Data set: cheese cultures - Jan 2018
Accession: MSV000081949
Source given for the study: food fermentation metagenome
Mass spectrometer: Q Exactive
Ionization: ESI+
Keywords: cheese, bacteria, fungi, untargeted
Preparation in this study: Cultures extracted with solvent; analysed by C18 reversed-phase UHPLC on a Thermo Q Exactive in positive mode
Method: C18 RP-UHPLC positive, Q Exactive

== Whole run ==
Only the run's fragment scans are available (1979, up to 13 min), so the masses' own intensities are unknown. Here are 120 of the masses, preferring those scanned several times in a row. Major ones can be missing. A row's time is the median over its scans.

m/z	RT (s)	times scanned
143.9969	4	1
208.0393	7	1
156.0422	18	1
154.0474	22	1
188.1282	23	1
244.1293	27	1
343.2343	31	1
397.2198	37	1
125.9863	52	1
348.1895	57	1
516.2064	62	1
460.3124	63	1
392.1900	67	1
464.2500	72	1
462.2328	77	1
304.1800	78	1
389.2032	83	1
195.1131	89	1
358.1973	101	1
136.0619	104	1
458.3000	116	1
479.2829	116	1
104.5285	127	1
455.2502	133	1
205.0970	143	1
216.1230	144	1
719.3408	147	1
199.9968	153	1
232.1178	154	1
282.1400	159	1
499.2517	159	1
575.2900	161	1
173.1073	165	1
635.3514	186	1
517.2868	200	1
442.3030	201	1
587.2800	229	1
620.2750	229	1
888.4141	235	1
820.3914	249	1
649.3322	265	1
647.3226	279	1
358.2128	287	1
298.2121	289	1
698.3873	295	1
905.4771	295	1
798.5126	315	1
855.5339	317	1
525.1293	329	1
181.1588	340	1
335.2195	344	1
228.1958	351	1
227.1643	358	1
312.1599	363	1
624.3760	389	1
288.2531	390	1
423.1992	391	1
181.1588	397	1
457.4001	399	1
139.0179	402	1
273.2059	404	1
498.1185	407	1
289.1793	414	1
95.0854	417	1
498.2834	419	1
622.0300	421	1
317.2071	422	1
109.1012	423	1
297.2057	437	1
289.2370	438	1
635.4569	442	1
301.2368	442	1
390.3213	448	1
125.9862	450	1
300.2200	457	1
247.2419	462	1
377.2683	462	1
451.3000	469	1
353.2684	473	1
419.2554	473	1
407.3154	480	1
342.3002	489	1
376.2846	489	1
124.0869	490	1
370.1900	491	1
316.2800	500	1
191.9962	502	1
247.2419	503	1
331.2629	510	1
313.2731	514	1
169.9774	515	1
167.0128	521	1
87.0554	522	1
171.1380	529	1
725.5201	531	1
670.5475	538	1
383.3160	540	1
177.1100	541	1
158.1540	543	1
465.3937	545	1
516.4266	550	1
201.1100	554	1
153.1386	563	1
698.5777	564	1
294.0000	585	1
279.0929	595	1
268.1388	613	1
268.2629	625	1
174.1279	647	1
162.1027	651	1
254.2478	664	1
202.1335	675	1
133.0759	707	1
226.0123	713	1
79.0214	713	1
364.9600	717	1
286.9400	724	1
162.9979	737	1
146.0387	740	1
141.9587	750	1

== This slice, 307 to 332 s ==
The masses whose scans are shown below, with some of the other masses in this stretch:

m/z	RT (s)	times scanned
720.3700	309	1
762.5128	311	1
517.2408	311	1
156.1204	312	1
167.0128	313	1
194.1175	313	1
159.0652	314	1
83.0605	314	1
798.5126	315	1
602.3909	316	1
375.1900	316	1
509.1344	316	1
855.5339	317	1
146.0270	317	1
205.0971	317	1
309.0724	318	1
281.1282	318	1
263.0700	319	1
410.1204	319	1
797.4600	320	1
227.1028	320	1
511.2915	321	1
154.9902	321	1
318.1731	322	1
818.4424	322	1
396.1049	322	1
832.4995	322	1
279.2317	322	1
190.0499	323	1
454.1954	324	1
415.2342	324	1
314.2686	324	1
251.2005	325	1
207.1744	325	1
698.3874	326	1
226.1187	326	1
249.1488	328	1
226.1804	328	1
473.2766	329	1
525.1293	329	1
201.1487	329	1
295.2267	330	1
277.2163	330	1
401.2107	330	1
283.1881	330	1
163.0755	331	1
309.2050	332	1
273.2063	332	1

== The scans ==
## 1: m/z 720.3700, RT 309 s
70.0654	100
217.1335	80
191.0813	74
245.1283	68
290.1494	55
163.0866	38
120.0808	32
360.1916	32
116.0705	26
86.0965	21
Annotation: Small ions: 120.0808 C8H10N+, 116.0705 C5H10NO2+, 86.0965 C5H12N+, 70.0654 C4H8N+. Commonly read as 120.0808 (phenylalanine immonium), 86.0965 (leucine or isoleucine immonium), 70.0654 (proline immonium), though other structures fit. Formula candidates: C36H54N3O12+, score 0.10.

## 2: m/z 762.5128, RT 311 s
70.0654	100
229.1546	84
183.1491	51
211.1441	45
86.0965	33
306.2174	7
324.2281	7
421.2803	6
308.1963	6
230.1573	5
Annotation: Small ions: 86.0965 C5H12N+, 70.0654 C4H8N+. Commonly read as 86.0965 (leucine or isoleucine immonium), 70.0654 (proline immonium), though other structures fit.

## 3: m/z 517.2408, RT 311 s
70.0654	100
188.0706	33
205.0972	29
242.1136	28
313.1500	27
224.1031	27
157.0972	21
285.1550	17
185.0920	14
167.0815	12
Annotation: C24H33N6O7+; most likely C24H32N6O7 as [M+H]+. No structure assigned. Class: Polypeptides.
Peak formulas, by exact mass:
- 70.0654 C4H8N+
- 157.0972 C7H13N2O2+
- 167.0815 C8H11N2O2+
- 185.0920 C8H13N2O3+
- 188.0706 C11H10NO2+
- 205.0972 C11H13N2O2+
- 224.1031 C10H14N3O3+
- 242.1136 C10H16N3O4+
- 285.1550 C12H21N4O4+
- 313.1500 C13H21N4O5+
Ranked candidates for C24H32N6O7 [M+H]+:
- CC(NC(=O)CNC(=O)C(CO)NC(=O)C1CCCN1)C(=O)NC(Cc1c[nH]c2ccccc12)C(=O)O (in silico) 0.23
- something else 0.77

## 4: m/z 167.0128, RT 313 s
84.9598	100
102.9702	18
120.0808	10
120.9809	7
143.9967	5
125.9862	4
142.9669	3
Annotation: Reads as calcium adduct ion (CaC5H7N2O2+).

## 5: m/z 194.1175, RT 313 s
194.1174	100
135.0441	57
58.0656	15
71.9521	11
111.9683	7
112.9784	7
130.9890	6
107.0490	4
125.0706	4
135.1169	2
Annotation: C11H16NO2+; most likely C11H16NO2 as [M]+. No structure assigned.
Peak formulas, by exact mass:
- 58.0656 C3H8N+
- 107.0490 C7H7O+
- 135.0441 C8H7O2+
- 135.1169 C10H15+
- 194.1174 C11H16NO2+ (precursor)
Ranked candidates for C11H16NO2 [M]+:
- (4-carboxyphenyl)methyl-trimethylazanium, C[N+](C)(C)Cc1ccc(C(=O)O)cc1 0.48
- (3-carboxyphenyl)methyl-trimethylazanium, C[N+](C)(C)Cc1cccc(C(=O)O)c1 0.03
- something else 0.49

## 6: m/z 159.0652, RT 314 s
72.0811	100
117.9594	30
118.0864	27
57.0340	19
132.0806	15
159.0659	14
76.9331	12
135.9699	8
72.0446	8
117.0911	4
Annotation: Ion formula probably C7H11O4+. This scan alone may not settle the call. Much of the strong signal is not assigned to this ion.

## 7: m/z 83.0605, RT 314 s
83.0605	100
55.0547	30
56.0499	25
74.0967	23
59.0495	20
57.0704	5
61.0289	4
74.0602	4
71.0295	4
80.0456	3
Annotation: Ion formula probably C4H7N2+.

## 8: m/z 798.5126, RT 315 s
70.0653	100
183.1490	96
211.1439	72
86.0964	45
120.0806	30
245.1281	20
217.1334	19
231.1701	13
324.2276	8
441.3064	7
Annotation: Small ions: 120.0806 C8H10N+, 86.0964 C5H12N+, 70.0653 C4H8N+. Commonly read as 120.0806 (phenylalanine immonium), 86.0964 (leucine or isoleucine immonium), 70.0653 (proline immonium), though other structures fit.

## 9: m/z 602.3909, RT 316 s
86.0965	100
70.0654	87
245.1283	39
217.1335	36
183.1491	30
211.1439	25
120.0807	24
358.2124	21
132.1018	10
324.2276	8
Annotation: C32H52N5O6+; most likely C32H51N5O6 as [M+H]+. No structure assigned. Class: Polypeptides.
Peak formulas, by exact mass:
- 70.0654 C4H8N+
- 86.0965 C5H12N+
- 120.0807 C8H10N+
- 132.1018 C6H14NO2+
- 183.1491 C10H19N2O+
- 211.1439 C11H19N2O2+
- 217.1335 C13H17N2O+
- 245.1283 C14H17N2O2+
- 324.2276 C17H30N3O3+
- 358.2124 C20H28N3O3+

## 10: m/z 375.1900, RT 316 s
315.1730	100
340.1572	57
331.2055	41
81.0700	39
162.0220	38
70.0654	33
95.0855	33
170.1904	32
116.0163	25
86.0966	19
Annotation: Small ions: 170.1904 C11H24N+, 95.0855 C7H11+, 86.0966 C5H12N+, 81.0700 C6H9+, 70.0654 C4H8N+. Commonly read as 86.0966 (leucine or isoleucine immonium), 70.0654 (proline immonium), though other structures fit.

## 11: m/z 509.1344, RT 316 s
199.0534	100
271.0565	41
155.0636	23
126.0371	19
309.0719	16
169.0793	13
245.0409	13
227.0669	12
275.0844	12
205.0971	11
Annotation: C22H29N4O4S3+; most likely C22H28N4O4S3 as [M+H]+. No structure assigned.
Peak formulas, by exact mass:
- 126.0371 C6H8NS+
- 155.0636 C7H11N2S+
- 169.0793 C8H13N2S+
- 205.0971 C11H13N2O2+
- 227.0669 C10H15N2S2+
- 245.0409 C9H13N2O2S2+
- 309.0719 C14H17N2O2S2+

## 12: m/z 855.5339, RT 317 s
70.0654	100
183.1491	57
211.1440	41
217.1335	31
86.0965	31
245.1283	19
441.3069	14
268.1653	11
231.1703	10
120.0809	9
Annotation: Ion formula probably C44H71N8O9+.
Peak formulas, by exact mass:
- 70.0654 C4H8N+
- 86.0965 C5H12N+
- 120.0809 C8H10N+
- 183.1491 C10H19N2O+
- 211.1440 C11H19N2O2+
- 217.1335 C13H17N2O+
- 231.1703 C11H23N2O3+
- 245.1283 C14H17N2O2+
- 268.1653 C13H22N3O3+

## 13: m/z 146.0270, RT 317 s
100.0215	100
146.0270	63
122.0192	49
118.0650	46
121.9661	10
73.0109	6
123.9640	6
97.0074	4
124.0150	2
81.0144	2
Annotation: Ion formula probably C5H8NO2S+.

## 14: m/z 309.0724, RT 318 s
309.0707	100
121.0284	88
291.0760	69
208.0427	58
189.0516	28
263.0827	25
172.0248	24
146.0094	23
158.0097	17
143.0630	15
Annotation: Small ions: 172.0248 C6H6NO5+.

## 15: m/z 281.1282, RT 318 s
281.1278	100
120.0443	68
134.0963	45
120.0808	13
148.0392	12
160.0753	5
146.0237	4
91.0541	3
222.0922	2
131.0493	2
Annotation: Level 2: cyclopeptine | C17H16N2O2 | [M+H]+ | CN1C(=O)c2ccccc2N=C(O)C1Cc1ccccc1.
Peak formulas, by exact mass:
- 91.0541 C7H7+ benzyl/tropylium
- 120.0443 C7H6NO+
- 131.0493 C9H7O+
- 134.0963 C9H12N+
- 148.0392 C8H6NO2+
- 160.0753 C10H10NO+
- 222.0922 C15H12NO+
- 281.1278 C17H17N2O2+ (precursor)

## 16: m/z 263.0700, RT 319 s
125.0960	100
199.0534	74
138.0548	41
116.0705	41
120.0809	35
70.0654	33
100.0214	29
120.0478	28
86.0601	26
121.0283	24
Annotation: Neutral losses: CH2O2 + H2O to 199.0534. Small ions: 138.0548 C7H8NO2+, 125.0960 C8H13O+, 120.0809 C8H10N+, 116.0705 C5H10NO2+, 86.0601 C4H8NO+, 70.0654 C4H8N+. Commonly read as 120.0809 (phenylalanine immonium), 70.0654 (proline immonium), though other structures fit. Formula candidates: C9H15N2O5S+, score 0.47.

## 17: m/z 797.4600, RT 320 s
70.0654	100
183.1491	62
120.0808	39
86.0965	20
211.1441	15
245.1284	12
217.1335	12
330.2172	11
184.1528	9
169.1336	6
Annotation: C40H61N8O9+; most likely C40H60N8O9 as [M+H]+. No structure assigned.
Peak formulas, by exact mass:
- 70.0654 C4H8N+
- 86.0965 C5H12N+
- 120.0808 C8H10N+
- 169.1336 C9H17N2O+
- 183.1491 C10H19N2O+
- 211.1441 C11H19N2O2+
- 217.1335 C13H17N2O+
- 245.1284 C14H17N2O2+
- 330.2172 C19H28N3O2+
Ranked candidates for C40H60N8O9 [M+H]+:
- CC(C)CC(NC(=O)C(Cc1ccccc1)NC(=O)C1CCCN1C(=O)C1CCCN1C(=O)C(N)C(C)C)C(=O)NC(CCC(N)=O)C(=O)N1CCCC1C(=O)O 0.27
- something else 0.73

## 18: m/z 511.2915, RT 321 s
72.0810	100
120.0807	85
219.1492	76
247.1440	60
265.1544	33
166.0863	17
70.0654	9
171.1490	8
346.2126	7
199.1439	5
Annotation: Likely Bilaid A, CC(C)C(NC(=O)C(N)Cc1ccccc1)C(=O)NC(C(=O)NC(Cc1ccccc1)C(=O)O)C(C)C or a close isomer (C28H38N4O5, [M+H]+).
Peak formulas, by exact mass:
- 70.0654 C4H8N+
- 72.0810 C4H10N+
- 120.0807 C8H10N+
- 166.0863 C9H12NO2+
- 171.1490 C9H19N2O+
- 199.1439 C10H19N2O2+
- 219.1492 C13H19N2O+
- 247.1440 C14H19N2O2+
- 265.1544 C14H21N2O3+
- 346.2126 C19H28N3O3+

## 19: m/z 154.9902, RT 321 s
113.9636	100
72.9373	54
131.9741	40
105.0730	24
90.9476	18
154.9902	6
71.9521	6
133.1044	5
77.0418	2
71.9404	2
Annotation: Likely inorganic or metal-containing ion.

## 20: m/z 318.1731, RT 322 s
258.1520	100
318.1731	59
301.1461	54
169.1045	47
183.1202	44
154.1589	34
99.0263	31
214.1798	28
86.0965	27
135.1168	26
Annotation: The ion is C15H28NO4S+.
Peak formulas, by exact mass:
- 86.0965 C5H12N+
- 99.0263 C5H7S+
- 135.1168 C10H15+
- 154.1589 C10H20N+
- 169.1045 C10H17S+
- 183.1202 C11H19S+
- 214.1798 C12H24NO2+
- 258.1520 C13H24NO2S+
- 301.1461 C15H25O4S+
- 318.1731 C15H28NO4S+ (precursor)

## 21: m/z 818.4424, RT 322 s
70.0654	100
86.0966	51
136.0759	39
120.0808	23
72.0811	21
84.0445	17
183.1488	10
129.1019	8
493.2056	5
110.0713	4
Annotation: Small ions: 136.0759 C8H10NO+, 120.0808 C8H10N+, 86.0966 C5H12N+, 84.0445 C4H6NO+, 72.0811 C4H10N+, 70.0654 C4H8N+. Commonly read as 136.0759 (tyrosine immonium), 120.0808 (phenylalanine immonium), 86.0966 (leucine or isoleucine immonium), though other structures fit. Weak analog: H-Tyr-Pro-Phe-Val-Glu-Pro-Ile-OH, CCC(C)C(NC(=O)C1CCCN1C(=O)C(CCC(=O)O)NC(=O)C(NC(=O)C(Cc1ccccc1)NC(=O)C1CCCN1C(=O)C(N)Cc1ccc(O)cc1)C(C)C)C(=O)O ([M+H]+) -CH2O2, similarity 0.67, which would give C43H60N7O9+.

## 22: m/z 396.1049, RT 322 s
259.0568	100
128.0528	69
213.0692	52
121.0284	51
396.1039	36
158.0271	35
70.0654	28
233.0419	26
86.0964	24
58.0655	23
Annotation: C17H22N3O4S2+; most likely C17H21N3O4S2 as [M+H]+. No structure assigned.
Peak formulas, by exact mass:
- 58.0655 C3H8N+
- 70.0654 C4H8N+
- 86.0964 C5H12N+
- 121.0284 C7H5O2+
- 128.0528 C6H10NS+
- 158.0271 C6H8NO2S+
- 259.0568 C10H15N2O2S2+
- 396.1039 C17H22N3O4S2+ (precursor)

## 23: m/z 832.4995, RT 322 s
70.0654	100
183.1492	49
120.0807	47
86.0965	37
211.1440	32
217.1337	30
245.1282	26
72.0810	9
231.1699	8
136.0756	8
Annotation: Small ions: 136.0756 C8H10NO+, 120.0807 C8H10N+, 86.0965 C5H12N+, 72.0810 C4H10N+, 70.0654 C4H8N+. Commonly read as 120.0807 (phenylalanine immonium), 86.0965 (leucine or isoleucine immonium), 70.0654 (proline immonium), though other structures fit.

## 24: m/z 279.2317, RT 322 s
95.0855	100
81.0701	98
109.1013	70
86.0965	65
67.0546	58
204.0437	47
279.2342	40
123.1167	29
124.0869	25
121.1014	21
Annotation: Small ions: 123.1167 C9H15+, 121.1014 C9H13+, 109.1013 C8H13+, 95.0855 C7H11+, 86.0965 C5H12N+, 81.0701 C6H9+, 67.0546 C5H7+. Commonly read as 86.0965 (leucine or isoleucine immonium), though other structures fit.

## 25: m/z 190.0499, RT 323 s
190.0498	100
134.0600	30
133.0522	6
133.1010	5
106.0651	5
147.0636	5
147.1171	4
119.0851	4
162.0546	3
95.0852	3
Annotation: Ion formula probably C10H8NO3+.
Peak formulas, by exact mass:
- 106.0651 C7H8N+
- 133.0522 C8H7NO+•
- 134.0600 C8H8NO+
- 162.0546 C9H8NO2+
- 190.0498 C10H8NO3+ (precursor)
Ranked candidates for C10H7NO3 [M+H]+:
- 1H-indol-3-yl 2-oxoacetate, O=CC(=O)Oc1c[nH]c2ccccc12 0.16
- something else 0.84

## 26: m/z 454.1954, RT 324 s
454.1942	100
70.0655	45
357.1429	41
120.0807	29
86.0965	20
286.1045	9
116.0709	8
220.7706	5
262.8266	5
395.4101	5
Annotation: Small ions: 120.0807 C8H10N+, 116.0709 C5H10NO2+, 86.0965 C5H12N+, 70.0655 C4H8N+. Commonly read as 120.0807 (phenylalanine immonium), 86.0965 (leucine or isoleucine immonium), 70.0655 (proline immonium), though other structures fit.

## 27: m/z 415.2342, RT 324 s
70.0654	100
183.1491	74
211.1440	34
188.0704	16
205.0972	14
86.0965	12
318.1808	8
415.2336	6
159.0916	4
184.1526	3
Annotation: C22H31N4O4+; most likely C22H30N4O4 as [M+H]+. No structure assigned.
Peak formulas, by exact mass:
- 70.0654 C4H8N+
- 86.0965 C5H12N+
- 183.1491 C10H19N2O+
- 188.0704 C11H10NO2+
- 205.0972 C11H13N2O2+
- 211.1440 C11H19N2O2+
- 318.1808 C17H24N3O3+
- 415.2336 C22H31N4O4+ (precursor)
Ranked candidates for C22H30N4O4 [M+H]+:
- CC(C)CC(NC(=O)C1CCCN1)C(=O)NC(Cc1c[nH]c2ccccc12)C(=O)O 0.23
- CCC(C)C(NC(=O)C1CCCN1)C(=O)NC(Cc1c[nH]c2ccccc12)C(=O)O 0.10
- something else 0.67

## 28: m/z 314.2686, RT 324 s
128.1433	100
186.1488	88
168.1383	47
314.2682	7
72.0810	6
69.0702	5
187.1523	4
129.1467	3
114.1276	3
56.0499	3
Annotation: The ion is C18H36NO3+.
Peak formulas, by exact mass:
- 69.0702 C5H9+
- 72.0810 C4H10N+
- 128.1433 C8H18N+
- 168.1383 C10H18NO+
- 186.1488 C10H20NO2+
- 314.2682 C18H36NO3+ (precursor)

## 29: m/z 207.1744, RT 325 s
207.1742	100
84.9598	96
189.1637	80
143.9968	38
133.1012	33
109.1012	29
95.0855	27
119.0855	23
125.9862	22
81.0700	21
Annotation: C14H23O+; most likely C14H22O as [M+H]+. No structure assigned.
Peak formulas, by exact mass:
- 81.0700 C6H9+
- 95.0855 C7H11+
- 109.1012 C8H13+
- 119.0855 C9H11+
- 133.1012 C10H13+
- 189.1637 C14H21+
- 207.1742 C14H23O+ (precursor)

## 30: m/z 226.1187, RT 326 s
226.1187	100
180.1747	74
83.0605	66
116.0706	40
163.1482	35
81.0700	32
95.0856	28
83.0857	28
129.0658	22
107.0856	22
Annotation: C10H16N3O3+; most likely C10H15N3O3 as [M+H]+. No structure assigned. Class: Carboxylic acids and derivatives. This scan alone may not settle the call.
Peak formulas, by exact mass:
- 81.0700 C6H9+
- 83.0605 C4H7N2+
- 83.0857 C6H11+
- 95.0856 C7H11+
- 107.0856 C8H11+
- 116.0706 C5H10NO2+
- 129.0658 C5H9N2O2+
- 226.1187 C10H16N3O3+ (precursor)
Ranked candidates for C10H15N3O3 [M+H]+:
- NC1=NC(C(=O)N2CCCC2C(=O)O)CC1 (in silico) 0.15
- something else 0.85

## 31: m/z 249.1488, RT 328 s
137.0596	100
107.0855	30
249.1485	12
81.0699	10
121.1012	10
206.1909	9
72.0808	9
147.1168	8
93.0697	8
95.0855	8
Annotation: C15H21O3+; most likely C15H20O3 as [M+H]+. No structure assigned.
Peak formulas, by exact mass:
- 81.0699 C6H9+
- 93.0697 C7H9+
- 95.0855 C7H11+
- 107.0855 C8H11+
- 121.1012 C9H13+
- 137.0596 C8H9O2+
- 147.1168 C11H15+
- 249.1485 C15H21O3+ (precursor)

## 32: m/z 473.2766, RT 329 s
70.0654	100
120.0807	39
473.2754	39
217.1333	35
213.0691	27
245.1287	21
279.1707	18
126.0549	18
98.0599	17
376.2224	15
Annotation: C25H37N4O5+; most likely C25H36N4O5 as [M+H]+. No structure assigned. Class: Polypeptides.
Peak formulas, by exact mass:
- 70.0654 C4H8N+
- 98.0599 C5H8NO+
- 120.0807 C8H10N+
- 126.0549 C6H8NO2+
- 213.0691 C17H9+
- 217.1333 C13H17N2O+
- 245.1287 C14H17N2O2+
- 279.1707 C15H23N2O3+
- 376.2224 C20H30N3O4+
- 473.2754 C25H37N4O5+ (precursor)
Ranked candidates for C25H36N4O5 [M+H]+:
- CC(C)CC(NC(=O)C(Cc1ccccc1)NC(=O)C1CCCN1C(=O)C1CCCN1)C(=O)O (in silico) 0.16
- CCC(C)C(NC(=O)C(Cc1ccccc1)NC(=O)C1CCCN1C(=O)C1CCCN1)C(=O)O (in silico) 0.07
- something else 0.77

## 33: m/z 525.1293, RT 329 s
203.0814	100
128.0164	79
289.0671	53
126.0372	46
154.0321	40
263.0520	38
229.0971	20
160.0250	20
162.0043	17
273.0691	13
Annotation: C22H29N4O5S3+; most likely C22H28N4O5S3 as [M+H]+. No structure assigned.
Peak formulas, by exact mass:
- 126.0372 C6H8NS+
- 128.0164 C5H6NOS+
- 154.0321 C7H8NOS+
- 162.0043 C5H8NOS2+
- 203.0814 C11H11N2O2+

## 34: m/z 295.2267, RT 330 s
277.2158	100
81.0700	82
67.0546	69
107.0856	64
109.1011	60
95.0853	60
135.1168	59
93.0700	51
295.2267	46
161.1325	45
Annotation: Neutral losses: H2O to 277.2158. Small ions: 161.1325 C12H17+, 135.1168 C10H15+, 109.1011 C8H13+, 107.0856 C8H11+, 95.0853 C7H11+, 93.0700 C7H9+, 81.0700 C6H9+, 67.0546 C5H7+.

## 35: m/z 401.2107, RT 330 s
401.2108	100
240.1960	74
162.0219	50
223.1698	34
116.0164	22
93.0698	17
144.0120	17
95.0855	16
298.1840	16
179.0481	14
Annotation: Formula candidates: C19H33N2O5S+, score 0.62. If right, neutral C19H32N2O5S, [M+H]+. If C19H33N2O5S+: assigned product ions: 298.1840 C16H28NO2S+, 240.1960 C14H26NO2+, 223.1698 C14H23O2+, 179.0481 C5H11N2O3S+, 162.0219 C5H8NO3S+, 144.0120 C5H6NO2S+, 116.0164 C4H6NOS+, 95.0855 C7H11+, 93.0698 C7H9+.

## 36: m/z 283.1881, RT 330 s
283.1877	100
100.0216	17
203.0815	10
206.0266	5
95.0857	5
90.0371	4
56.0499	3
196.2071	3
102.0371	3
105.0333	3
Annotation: Small ions: 56.0499 C3H6N+.

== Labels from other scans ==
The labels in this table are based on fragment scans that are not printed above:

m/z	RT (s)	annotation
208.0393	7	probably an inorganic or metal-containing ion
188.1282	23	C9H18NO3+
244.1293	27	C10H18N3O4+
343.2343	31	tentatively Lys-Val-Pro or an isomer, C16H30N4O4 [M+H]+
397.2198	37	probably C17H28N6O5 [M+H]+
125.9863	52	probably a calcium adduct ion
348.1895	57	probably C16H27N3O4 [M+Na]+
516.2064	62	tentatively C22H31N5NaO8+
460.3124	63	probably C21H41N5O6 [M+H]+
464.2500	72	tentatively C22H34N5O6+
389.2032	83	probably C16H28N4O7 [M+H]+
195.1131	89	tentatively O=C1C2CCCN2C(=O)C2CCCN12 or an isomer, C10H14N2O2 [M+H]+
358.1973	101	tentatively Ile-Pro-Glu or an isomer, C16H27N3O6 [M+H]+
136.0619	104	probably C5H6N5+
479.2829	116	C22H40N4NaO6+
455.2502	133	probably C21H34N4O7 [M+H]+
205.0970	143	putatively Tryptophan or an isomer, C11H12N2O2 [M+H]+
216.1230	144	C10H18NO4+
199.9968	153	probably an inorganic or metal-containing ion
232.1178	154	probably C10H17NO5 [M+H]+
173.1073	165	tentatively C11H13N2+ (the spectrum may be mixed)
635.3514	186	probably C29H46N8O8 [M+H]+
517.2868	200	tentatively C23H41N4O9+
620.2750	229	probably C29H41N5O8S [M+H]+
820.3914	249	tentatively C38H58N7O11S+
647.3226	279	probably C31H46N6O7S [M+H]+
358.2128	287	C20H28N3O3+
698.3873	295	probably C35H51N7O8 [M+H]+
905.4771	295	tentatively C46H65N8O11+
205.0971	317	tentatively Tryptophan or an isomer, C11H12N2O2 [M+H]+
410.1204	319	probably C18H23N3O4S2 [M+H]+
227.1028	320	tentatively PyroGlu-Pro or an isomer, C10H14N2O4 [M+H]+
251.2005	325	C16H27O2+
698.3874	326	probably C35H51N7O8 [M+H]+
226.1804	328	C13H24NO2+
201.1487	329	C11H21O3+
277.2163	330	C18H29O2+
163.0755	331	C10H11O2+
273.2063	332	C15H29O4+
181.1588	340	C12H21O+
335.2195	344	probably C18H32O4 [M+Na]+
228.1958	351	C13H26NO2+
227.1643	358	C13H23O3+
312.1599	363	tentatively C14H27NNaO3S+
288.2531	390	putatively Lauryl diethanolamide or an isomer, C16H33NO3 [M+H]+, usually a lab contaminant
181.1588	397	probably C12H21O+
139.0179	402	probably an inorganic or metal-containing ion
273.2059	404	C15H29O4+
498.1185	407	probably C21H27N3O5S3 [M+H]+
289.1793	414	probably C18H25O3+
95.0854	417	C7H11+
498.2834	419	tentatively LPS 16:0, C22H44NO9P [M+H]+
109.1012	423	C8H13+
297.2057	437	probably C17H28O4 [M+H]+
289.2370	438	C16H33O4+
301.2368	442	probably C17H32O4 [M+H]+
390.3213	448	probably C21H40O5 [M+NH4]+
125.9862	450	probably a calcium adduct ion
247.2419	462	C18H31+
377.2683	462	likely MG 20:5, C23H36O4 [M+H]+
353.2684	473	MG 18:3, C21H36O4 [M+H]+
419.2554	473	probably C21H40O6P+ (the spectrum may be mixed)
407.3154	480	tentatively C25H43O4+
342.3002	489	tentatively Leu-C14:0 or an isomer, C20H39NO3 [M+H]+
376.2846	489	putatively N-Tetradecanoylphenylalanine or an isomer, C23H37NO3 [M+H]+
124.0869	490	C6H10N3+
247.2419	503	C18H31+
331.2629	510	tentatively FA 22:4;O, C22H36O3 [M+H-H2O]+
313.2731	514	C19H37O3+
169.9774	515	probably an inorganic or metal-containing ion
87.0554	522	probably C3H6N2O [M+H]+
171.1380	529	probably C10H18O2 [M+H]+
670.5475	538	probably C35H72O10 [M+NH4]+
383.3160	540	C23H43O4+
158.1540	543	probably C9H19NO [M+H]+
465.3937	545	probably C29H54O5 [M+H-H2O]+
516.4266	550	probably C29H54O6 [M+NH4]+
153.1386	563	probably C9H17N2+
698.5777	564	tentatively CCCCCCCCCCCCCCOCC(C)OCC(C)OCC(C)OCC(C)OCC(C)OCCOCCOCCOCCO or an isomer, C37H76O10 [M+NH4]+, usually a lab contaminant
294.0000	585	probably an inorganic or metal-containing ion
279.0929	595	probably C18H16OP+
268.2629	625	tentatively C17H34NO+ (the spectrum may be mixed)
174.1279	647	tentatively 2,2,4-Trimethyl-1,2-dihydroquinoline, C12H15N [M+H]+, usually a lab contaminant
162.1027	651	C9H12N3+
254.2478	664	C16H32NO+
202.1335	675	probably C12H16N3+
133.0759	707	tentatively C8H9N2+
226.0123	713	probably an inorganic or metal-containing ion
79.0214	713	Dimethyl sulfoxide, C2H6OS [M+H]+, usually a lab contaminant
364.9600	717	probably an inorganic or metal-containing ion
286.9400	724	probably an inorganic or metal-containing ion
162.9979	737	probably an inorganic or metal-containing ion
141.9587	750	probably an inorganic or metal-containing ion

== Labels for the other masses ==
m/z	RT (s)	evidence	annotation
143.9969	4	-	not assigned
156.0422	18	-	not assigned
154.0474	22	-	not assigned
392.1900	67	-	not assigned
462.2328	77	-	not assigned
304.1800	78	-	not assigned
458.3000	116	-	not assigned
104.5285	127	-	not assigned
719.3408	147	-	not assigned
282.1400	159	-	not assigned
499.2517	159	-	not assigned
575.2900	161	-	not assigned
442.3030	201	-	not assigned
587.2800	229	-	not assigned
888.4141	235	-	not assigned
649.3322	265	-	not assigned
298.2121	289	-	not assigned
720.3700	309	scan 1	not assigned
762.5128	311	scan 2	not assigned
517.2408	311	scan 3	probably C24H32N6O7 [M+H]+
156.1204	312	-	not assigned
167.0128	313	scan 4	probably a calcium adduct ion
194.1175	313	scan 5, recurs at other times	probably C11H16NO2 [M]+ (perhaps background, or a peak's tail)
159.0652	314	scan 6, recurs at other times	tentatively C7H11O4+ (the spectrum may be mixed) (perhaps background, or a peak's tail)
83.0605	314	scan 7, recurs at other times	tentatively C4H7N2+ (perhaps background, or a peak's tail)
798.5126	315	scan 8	not assigned
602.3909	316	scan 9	probably C32H51N5O6 [M+H]+
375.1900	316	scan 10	not assigned
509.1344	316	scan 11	probably C22H28N4O4S3 [M+H]+
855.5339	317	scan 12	tentatively C44H71N8O9+
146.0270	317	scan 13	tentatively C5H8NO2S+
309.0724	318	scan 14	not assigned
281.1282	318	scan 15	putatively cyclopeptine, C17H16N2O2 [M+H]+
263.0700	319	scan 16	not assigned
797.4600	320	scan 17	probably C40H60N8O9 [M+H]+
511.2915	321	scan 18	likely Bilaid A or an isomer, C28H38N4O5 [M+H]+
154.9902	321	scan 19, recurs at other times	probably an inorganic or metal-containing ion (perhaps background, or a peak's tail)
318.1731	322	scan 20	C15H28NO4S+
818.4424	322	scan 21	not assigned
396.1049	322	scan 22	probably C17H21N3O4S2 [M+H]+
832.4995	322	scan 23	not assigned
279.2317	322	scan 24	not assigned
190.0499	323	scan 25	tentatively C10H8NO3+
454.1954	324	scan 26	not assigned
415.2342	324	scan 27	probably C22H30N4O4 [M+H]+
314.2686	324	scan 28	C18H36NO3+
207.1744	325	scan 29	probably C14H22O [M+H]+
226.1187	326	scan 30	probably C10H15N3O3 [M+H]+
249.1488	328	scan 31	probably C15H20O3 [M+H]+
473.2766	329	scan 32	probably C25H36N4O5 [M+H]+
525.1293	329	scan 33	probably C22H28N4O5S3 [M+H]+
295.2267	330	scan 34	not assigned
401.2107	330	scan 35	not assigned
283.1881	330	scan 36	not assigned
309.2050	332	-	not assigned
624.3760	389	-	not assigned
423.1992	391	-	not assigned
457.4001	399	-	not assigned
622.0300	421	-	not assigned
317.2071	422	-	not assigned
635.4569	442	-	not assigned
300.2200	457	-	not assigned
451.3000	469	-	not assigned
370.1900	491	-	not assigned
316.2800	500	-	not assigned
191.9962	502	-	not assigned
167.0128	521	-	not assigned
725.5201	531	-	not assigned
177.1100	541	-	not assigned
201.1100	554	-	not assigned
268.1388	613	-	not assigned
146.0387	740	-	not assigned